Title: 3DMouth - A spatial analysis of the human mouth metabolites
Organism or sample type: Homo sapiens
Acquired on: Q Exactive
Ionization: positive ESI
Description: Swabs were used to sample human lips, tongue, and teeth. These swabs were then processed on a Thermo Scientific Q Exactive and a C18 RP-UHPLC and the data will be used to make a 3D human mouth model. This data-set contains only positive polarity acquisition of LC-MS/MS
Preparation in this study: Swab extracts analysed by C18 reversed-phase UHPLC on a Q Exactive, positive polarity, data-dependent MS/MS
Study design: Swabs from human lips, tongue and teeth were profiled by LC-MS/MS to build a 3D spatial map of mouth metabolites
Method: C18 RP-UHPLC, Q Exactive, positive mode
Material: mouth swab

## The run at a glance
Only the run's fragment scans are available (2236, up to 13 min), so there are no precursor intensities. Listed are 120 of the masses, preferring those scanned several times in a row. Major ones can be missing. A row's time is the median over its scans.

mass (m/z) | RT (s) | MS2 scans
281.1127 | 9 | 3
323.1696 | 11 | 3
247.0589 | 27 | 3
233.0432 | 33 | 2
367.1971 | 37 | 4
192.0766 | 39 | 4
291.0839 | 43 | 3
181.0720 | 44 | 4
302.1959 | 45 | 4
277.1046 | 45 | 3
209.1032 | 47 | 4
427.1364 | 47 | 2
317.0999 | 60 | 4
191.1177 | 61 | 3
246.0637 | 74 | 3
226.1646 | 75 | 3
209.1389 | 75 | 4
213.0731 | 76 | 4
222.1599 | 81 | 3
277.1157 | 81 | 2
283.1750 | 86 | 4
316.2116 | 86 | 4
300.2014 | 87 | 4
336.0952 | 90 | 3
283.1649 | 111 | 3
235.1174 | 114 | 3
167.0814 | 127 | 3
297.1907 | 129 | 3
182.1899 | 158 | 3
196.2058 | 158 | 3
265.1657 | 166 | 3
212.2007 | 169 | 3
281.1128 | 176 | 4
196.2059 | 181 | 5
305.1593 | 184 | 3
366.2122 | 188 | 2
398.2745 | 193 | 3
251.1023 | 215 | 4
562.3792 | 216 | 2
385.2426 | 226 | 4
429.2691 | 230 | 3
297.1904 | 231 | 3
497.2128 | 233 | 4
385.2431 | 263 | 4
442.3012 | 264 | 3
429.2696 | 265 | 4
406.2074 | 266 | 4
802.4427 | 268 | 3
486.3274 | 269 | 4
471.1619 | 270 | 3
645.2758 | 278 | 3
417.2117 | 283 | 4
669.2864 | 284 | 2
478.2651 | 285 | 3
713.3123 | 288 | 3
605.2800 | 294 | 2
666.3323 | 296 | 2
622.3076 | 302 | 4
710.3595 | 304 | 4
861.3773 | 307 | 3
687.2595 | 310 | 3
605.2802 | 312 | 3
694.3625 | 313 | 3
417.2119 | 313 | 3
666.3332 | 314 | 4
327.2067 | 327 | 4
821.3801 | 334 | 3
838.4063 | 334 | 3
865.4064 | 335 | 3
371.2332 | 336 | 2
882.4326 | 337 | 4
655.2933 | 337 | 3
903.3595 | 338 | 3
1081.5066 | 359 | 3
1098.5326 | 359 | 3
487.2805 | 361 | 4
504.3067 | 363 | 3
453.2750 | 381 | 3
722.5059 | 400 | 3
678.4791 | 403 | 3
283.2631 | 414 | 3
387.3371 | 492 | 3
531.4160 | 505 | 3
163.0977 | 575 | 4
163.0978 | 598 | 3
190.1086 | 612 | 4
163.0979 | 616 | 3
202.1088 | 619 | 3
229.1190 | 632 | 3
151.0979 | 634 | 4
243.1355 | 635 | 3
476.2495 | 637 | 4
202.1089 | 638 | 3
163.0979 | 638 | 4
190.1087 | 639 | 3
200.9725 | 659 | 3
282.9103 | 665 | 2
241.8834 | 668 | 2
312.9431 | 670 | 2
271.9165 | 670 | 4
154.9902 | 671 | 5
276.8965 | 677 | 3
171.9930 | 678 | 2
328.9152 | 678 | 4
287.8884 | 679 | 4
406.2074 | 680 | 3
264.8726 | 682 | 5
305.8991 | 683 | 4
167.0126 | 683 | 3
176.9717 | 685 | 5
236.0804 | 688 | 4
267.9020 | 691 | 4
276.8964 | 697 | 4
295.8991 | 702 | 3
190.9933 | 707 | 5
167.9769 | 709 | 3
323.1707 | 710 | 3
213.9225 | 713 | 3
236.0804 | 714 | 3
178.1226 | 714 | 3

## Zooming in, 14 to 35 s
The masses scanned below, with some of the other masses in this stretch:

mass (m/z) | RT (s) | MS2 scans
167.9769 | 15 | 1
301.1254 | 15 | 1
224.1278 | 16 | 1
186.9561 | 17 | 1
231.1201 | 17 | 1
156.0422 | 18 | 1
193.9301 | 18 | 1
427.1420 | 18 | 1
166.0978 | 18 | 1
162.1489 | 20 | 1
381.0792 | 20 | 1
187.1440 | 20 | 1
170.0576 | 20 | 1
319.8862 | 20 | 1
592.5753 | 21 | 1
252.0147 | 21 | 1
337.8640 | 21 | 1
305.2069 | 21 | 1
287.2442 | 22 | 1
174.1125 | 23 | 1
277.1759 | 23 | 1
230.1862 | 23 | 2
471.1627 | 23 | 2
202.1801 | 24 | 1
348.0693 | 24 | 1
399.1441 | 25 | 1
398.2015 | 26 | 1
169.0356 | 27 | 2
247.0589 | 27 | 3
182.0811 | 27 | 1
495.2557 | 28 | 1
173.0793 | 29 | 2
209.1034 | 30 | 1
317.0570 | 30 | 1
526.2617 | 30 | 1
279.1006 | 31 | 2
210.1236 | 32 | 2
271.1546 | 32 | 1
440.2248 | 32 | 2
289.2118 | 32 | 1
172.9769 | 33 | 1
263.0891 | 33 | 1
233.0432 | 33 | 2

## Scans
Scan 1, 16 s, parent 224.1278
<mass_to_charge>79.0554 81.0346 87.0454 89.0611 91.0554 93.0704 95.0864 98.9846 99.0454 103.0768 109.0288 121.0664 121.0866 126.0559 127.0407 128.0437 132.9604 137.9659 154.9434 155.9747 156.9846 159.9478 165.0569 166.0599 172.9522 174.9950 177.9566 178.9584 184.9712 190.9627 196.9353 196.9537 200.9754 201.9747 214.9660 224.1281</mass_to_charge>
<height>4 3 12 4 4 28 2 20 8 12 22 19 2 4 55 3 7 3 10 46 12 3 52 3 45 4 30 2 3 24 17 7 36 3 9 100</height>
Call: Tentative composition C12H18NO3+. Some main peaks are unassigned, so the spectrum may be mixed.

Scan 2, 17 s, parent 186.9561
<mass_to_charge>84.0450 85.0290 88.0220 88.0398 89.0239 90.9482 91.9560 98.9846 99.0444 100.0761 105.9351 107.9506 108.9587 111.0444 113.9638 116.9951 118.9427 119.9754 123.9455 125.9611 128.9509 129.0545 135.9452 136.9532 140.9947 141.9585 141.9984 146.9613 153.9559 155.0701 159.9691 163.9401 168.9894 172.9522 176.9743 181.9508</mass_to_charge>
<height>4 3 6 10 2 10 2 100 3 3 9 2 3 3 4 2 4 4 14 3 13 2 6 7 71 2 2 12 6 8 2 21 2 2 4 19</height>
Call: Reads as inorganic or metal-containing ion. (p = 0.80)

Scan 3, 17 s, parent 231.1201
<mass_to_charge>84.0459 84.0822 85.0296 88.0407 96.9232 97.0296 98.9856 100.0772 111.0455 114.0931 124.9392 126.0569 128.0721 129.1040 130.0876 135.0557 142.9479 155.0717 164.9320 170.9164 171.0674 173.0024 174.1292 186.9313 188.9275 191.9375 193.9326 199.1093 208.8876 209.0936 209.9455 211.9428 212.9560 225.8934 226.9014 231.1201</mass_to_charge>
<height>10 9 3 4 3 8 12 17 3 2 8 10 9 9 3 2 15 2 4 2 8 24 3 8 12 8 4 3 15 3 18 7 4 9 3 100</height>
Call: Not annotated.

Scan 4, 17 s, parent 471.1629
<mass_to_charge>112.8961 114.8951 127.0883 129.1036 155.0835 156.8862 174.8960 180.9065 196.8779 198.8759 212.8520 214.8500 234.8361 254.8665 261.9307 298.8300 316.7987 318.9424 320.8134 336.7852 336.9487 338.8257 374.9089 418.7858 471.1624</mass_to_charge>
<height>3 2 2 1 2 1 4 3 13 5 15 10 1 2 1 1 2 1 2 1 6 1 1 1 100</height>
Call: Tentative composition C20H32KO10+. Another ion of the same compound would help confirm this.

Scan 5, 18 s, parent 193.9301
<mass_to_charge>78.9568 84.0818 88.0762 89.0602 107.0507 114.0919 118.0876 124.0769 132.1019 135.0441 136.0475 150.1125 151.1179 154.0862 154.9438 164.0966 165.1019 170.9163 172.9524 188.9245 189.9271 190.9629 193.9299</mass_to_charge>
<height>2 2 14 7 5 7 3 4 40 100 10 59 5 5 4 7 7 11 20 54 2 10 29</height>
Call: Likely iron adduct ion: FeC3H5NO3Cl+. A better scan would help confirm this. (p = 0.94)

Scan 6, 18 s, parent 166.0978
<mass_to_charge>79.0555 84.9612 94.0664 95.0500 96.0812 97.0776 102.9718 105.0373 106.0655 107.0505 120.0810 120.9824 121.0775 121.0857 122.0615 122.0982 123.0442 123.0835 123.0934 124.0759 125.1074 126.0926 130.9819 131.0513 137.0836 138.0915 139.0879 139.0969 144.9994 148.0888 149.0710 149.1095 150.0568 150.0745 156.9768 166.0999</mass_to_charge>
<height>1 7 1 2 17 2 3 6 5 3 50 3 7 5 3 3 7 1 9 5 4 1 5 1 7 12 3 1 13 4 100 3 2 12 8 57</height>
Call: Precursor loses NH3 to 149.0710. Ranked ion formulas (unconfirmed): C8H12N3O+, score 0.95. The first would be C8H11N3O as [M+H]+. If C8H12N3O+: assigned ions: 149.0710 C8H9N2O+, 124.0759 C7H10NO+, 121.0775 C7H9N2+, 106.0655 C7H8N+, 96.0812 C6H10N+.

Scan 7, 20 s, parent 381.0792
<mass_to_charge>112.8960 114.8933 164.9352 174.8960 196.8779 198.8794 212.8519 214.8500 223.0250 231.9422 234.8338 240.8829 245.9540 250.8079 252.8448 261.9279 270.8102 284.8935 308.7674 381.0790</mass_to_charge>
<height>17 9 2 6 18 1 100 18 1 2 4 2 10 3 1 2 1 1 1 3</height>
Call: Reads as inorganic or metal-containing ion. (p = 0.80)

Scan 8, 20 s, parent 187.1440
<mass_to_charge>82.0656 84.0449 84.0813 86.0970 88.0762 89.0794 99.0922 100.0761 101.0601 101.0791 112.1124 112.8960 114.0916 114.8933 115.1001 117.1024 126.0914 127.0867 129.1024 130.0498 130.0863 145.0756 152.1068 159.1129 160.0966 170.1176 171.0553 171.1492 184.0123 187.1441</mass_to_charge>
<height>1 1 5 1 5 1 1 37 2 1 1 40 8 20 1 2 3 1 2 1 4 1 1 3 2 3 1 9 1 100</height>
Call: Tentative composition C9H19N2O2+.

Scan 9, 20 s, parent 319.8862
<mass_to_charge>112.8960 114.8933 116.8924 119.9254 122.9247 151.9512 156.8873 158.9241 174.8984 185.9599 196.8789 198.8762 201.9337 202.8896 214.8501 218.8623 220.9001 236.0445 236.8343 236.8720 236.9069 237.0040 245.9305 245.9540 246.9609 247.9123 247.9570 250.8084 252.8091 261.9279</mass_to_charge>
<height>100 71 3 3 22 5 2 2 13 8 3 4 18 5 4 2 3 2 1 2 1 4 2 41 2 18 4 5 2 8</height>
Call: Reads as inorganic or metal-containing ion. (p = 0.80)

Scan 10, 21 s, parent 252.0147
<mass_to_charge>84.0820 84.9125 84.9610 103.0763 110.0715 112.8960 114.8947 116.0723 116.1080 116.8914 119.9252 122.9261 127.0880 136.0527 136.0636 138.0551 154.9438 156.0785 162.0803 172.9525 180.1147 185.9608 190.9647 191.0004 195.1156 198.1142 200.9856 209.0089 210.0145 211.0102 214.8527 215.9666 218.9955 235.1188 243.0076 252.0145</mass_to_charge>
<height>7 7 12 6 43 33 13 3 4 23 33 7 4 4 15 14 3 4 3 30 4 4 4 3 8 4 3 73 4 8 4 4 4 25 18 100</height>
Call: Precursor loses HNCO to 209.0089.

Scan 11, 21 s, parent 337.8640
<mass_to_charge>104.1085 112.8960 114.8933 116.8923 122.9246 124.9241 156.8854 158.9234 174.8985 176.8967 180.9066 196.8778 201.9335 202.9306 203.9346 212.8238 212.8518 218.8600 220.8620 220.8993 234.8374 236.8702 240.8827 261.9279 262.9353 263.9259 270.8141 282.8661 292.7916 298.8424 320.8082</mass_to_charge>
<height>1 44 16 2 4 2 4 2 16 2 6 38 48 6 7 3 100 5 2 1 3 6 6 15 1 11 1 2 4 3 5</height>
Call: Reads as inorganic or metal-containing ion. (p = 0.80)

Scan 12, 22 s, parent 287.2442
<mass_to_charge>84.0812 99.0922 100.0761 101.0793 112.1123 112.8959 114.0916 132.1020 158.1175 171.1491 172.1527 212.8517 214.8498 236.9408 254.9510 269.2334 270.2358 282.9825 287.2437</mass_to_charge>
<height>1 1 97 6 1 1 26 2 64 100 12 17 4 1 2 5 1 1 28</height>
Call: [M+H]+ of C14H30N4O2, probably N1,N12-Diacetylspermine, CC(=O)NCCCNCCCCNCCCNC(C)=O. (p = 0.72). Likely class: Carboximidic acids and derivatives.
Fragment ions:
100.0761: C5H10NO+ (piece *CCCNC(C)=O)
114.0916: C6H12NO+ loss of C8H19N3O
158.1175: C8H16NO2+ loss of C6H15N3
171.1491: C9H19N2O+ (piece *CCCCNCCCNC(C)=O)
269.2334: C14H29N4O+ loss of H2O
287.2437: C14H31N4O2+ precursor
Candidates for C14H30N4O2 [M+H]+, with the chance of each:
N1,N12-Diacetylspermine, CC(=O)NCCCNCCCCNCCCNC(C)=O, p=72%
other, p=28%

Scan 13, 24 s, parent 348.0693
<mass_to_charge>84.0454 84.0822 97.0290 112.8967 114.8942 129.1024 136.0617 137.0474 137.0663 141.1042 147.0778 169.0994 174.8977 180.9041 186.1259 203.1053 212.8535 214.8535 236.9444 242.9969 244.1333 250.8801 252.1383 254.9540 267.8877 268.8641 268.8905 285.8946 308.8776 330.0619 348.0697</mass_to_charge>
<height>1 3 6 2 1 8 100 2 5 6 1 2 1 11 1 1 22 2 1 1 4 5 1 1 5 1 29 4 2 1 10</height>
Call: Reads as inorganic or metal-containing ion. (p = 0.80)

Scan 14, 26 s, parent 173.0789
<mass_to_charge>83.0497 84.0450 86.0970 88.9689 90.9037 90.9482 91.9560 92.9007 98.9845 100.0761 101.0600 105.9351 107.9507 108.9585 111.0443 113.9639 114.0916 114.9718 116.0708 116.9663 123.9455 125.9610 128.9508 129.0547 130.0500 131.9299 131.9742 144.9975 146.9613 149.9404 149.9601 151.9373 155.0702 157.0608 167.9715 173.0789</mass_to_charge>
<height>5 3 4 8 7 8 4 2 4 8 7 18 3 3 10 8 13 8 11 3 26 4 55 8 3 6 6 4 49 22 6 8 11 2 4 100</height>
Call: Fragments with one fitting formula: 130.0500 C5H8NO3+, 116.0708 C5H10NO2+.

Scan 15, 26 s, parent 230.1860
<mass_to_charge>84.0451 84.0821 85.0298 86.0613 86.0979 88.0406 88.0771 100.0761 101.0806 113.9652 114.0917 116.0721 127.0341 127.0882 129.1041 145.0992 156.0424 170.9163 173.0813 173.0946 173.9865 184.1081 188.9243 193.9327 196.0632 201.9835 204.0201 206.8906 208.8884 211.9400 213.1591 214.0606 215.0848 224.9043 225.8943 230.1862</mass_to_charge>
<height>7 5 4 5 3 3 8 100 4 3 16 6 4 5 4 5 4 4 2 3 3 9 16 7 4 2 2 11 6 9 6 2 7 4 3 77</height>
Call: Tentative composition C11H24N3O2+. (p = 0.58).
Fragment ions:
84.0451: C4H6NO+ loss of C7H18N2O
84.0821: C5H10N+ loss of C6H14N2O2
85.0298: C4H5O2+ loss of C7H19N3
86.0613: C4H8NO+ loss of C7H16N2O
88.0771: C4H10NO+ loss of C7H14N2O
100.0761: C5H10NO+ loss of C6H14N2O
114.0917: C6H12NO+ loss of C5H12N2O
116.0721: C5H10NO2+ loss of C6H14N2
127.0882: C6H11N2O+ loss of C5H13NO
213.1591: C11H21N2O2+ loss of NH3
230.1862: C11H24N3O2+ precursor

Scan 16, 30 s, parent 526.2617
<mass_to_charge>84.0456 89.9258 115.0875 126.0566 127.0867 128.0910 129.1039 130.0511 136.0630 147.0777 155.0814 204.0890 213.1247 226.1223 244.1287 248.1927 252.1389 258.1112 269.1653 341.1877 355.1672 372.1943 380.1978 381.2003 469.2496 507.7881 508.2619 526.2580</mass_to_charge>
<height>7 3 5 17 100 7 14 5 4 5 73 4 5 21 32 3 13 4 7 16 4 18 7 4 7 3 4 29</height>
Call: C22H36N7O8+; most likely C22H35N7O8 as [M+H]+. No structure assigned. A better scan would help confirm this. (p = 0.82).
Fragment ions:
84.0456: C4H6NO+
115.0875: C5H11N2O+
127.0867: C6H11N2O+
130.0511: C5H8NO3+
136.0630: C5H6N5+
147.0777: C5H11N2O3+
213.1247: C10H17N2O3+
226.1223: C15H16NO+
244.1287: C10H18N3O4+
252.1389: C17H18NO+
269.1653: C17H21N2O+
372.1943: C20H26N3O4+ loss of C2H10N4O4
526.2580: C22H36N7O8+ precursor
Candidates for C22H35N7O8 [M+H]+, with the chance of each:
NCC(=O)N1CCCC1C(=O)N1CCCC1C(=O)NC(CCC(N)=O)C(=O)NC(CCC(N)=O)C(=O)O (in silico), p=19%
other, p=81%

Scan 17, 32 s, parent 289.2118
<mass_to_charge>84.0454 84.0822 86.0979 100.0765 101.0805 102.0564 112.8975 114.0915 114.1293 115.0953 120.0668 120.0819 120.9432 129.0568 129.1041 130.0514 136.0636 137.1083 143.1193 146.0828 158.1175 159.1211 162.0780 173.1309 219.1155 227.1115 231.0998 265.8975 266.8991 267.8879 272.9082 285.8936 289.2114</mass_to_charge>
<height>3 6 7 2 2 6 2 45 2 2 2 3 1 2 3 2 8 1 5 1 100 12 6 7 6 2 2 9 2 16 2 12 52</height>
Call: Tentative composition C14H29N2O4+. A better scan would help confirm this. (p = 0.73).
Fragment ions:
84.0822: C5H10N+
86.0979: C5H12N+
102.0564: C4H8NO2+ loss of C10H21NO2
114.0915: C6H12NO+ loss of C8H17NO3
143.1193: C7H15N2O+ loss of C7H14O3
158.1175: C8H16NO2+ loss of C6H13NO2
289.2114: C14H29N2O4+ precursor

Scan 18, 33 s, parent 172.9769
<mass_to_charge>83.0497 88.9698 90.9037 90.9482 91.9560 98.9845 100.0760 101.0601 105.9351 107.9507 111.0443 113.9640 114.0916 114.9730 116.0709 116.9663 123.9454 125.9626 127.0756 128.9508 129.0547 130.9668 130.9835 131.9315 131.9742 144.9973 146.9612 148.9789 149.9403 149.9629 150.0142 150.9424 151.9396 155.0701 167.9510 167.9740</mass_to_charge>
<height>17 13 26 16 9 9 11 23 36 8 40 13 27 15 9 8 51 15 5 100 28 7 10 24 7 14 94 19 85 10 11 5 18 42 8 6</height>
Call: Reads as inorganic or metal-containing ion. (p = 0.80)

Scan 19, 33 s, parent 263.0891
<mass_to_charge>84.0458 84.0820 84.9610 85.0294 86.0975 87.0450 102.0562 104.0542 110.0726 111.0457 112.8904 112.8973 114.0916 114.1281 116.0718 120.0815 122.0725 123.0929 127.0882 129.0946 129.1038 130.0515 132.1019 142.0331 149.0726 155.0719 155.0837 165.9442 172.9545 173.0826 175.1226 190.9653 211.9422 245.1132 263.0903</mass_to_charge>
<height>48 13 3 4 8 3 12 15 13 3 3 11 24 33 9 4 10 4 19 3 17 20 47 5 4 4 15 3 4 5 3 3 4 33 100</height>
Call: Fragments with one fitting formula: 129.1038 C6H13N2O+, 127.0882 C6H11N2O+, 120.0815 C8H10N+, 116.0718 C5H10NO2+, 114.1281 C7H16N+, 102.0562 C4H8NO2+, 87.0450 C4H7O2+, 85.0294 C4H5O2+, 84.0458 C4H6NO+. Commonly read as 84.0458 (glutamate or glutamine fragment), though other structures fit.

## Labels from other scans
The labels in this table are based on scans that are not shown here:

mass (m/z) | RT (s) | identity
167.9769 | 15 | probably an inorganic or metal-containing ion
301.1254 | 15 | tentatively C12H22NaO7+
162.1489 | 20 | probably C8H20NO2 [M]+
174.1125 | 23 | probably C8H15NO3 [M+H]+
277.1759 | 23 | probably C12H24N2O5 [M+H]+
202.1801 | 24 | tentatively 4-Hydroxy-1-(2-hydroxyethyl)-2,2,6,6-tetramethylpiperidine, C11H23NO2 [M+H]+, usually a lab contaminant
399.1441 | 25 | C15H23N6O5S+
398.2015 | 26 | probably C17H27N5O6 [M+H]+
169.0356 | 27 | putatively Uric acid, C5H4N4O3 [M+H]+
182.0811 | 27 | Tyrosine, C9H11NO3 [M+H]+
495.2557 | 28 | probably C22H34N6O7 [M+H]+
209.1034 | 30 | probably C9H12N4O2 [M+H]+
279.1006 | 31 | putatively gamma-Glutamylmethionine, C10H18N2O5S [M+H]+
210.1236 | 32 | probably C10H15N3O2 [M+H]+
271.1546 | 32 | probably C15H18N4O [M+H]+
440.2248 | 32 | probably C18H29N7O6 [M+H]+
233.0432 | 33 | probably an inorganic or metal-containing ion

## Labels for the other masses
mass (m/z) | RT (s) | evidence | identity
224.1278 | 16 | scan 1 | tentatively C12H18NO3+ (the spectrum may be mixed)
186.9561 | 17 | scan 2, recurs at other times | probably an inorganic or metal-containing ion (perhaps background, or a peak's tail)
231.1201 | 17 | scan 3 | not assigned
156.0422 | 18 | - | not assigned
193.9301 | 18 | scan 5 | probably an iron adduct ion
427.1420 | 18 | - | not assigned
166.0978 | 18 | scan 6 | not assigned
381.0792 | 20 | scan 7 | probably an inorganic or metal-containing ion
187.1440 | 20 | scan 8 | tentatively C9H19N2O2+
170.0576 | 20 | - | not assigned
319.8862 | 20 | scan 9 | probably an inorganic or metal-containing ion
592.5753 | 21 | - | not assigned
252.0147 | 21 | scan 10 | not assigned
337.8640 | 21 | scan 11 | probably an inorganic or metal-containing ion
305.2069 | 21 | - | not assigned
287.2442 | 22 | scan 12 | likely N1,N12-Diacetylspermine, C14H30N4O2 [M+H]+
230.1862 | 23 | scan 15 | tentatively C11H24N3O2+
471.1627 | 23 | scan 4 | tentatively C20H32KO10+
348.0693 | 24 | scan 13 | probably an inorganic or metal-containing ion
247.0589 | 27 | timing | probably [M+K]+ of the molecule that gives 209.1034 (C9H12N4O2)
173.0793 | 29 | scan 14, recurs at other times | not assigned (perhaps background, or a peak's tail)
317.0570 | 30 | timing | probably [M+K]+ of the molecule that gives 279.1006 (putatively gamma-Glutamylmethionine)
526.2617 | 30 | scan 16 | probably C22H35N7O8 [M+H]+
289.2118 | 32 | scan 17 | tentatively C14H29N2O4+
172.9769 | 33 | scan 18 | probably an inorganic or metal-containing ion
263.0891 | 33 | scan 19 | not assigned

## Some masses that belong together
- At 30 s, 2 masses probably come from one molecule, C9H12N4O2: 209.1034 [M+H]+ and 247.0589 [M+K]+.
- At 31 s, 2 masses probably come from one molecule, putatively gamma-Glutamylmethionine (C10H18N2O5S): 279.1006 [M+H]+ and 317.0570 [M+K]+.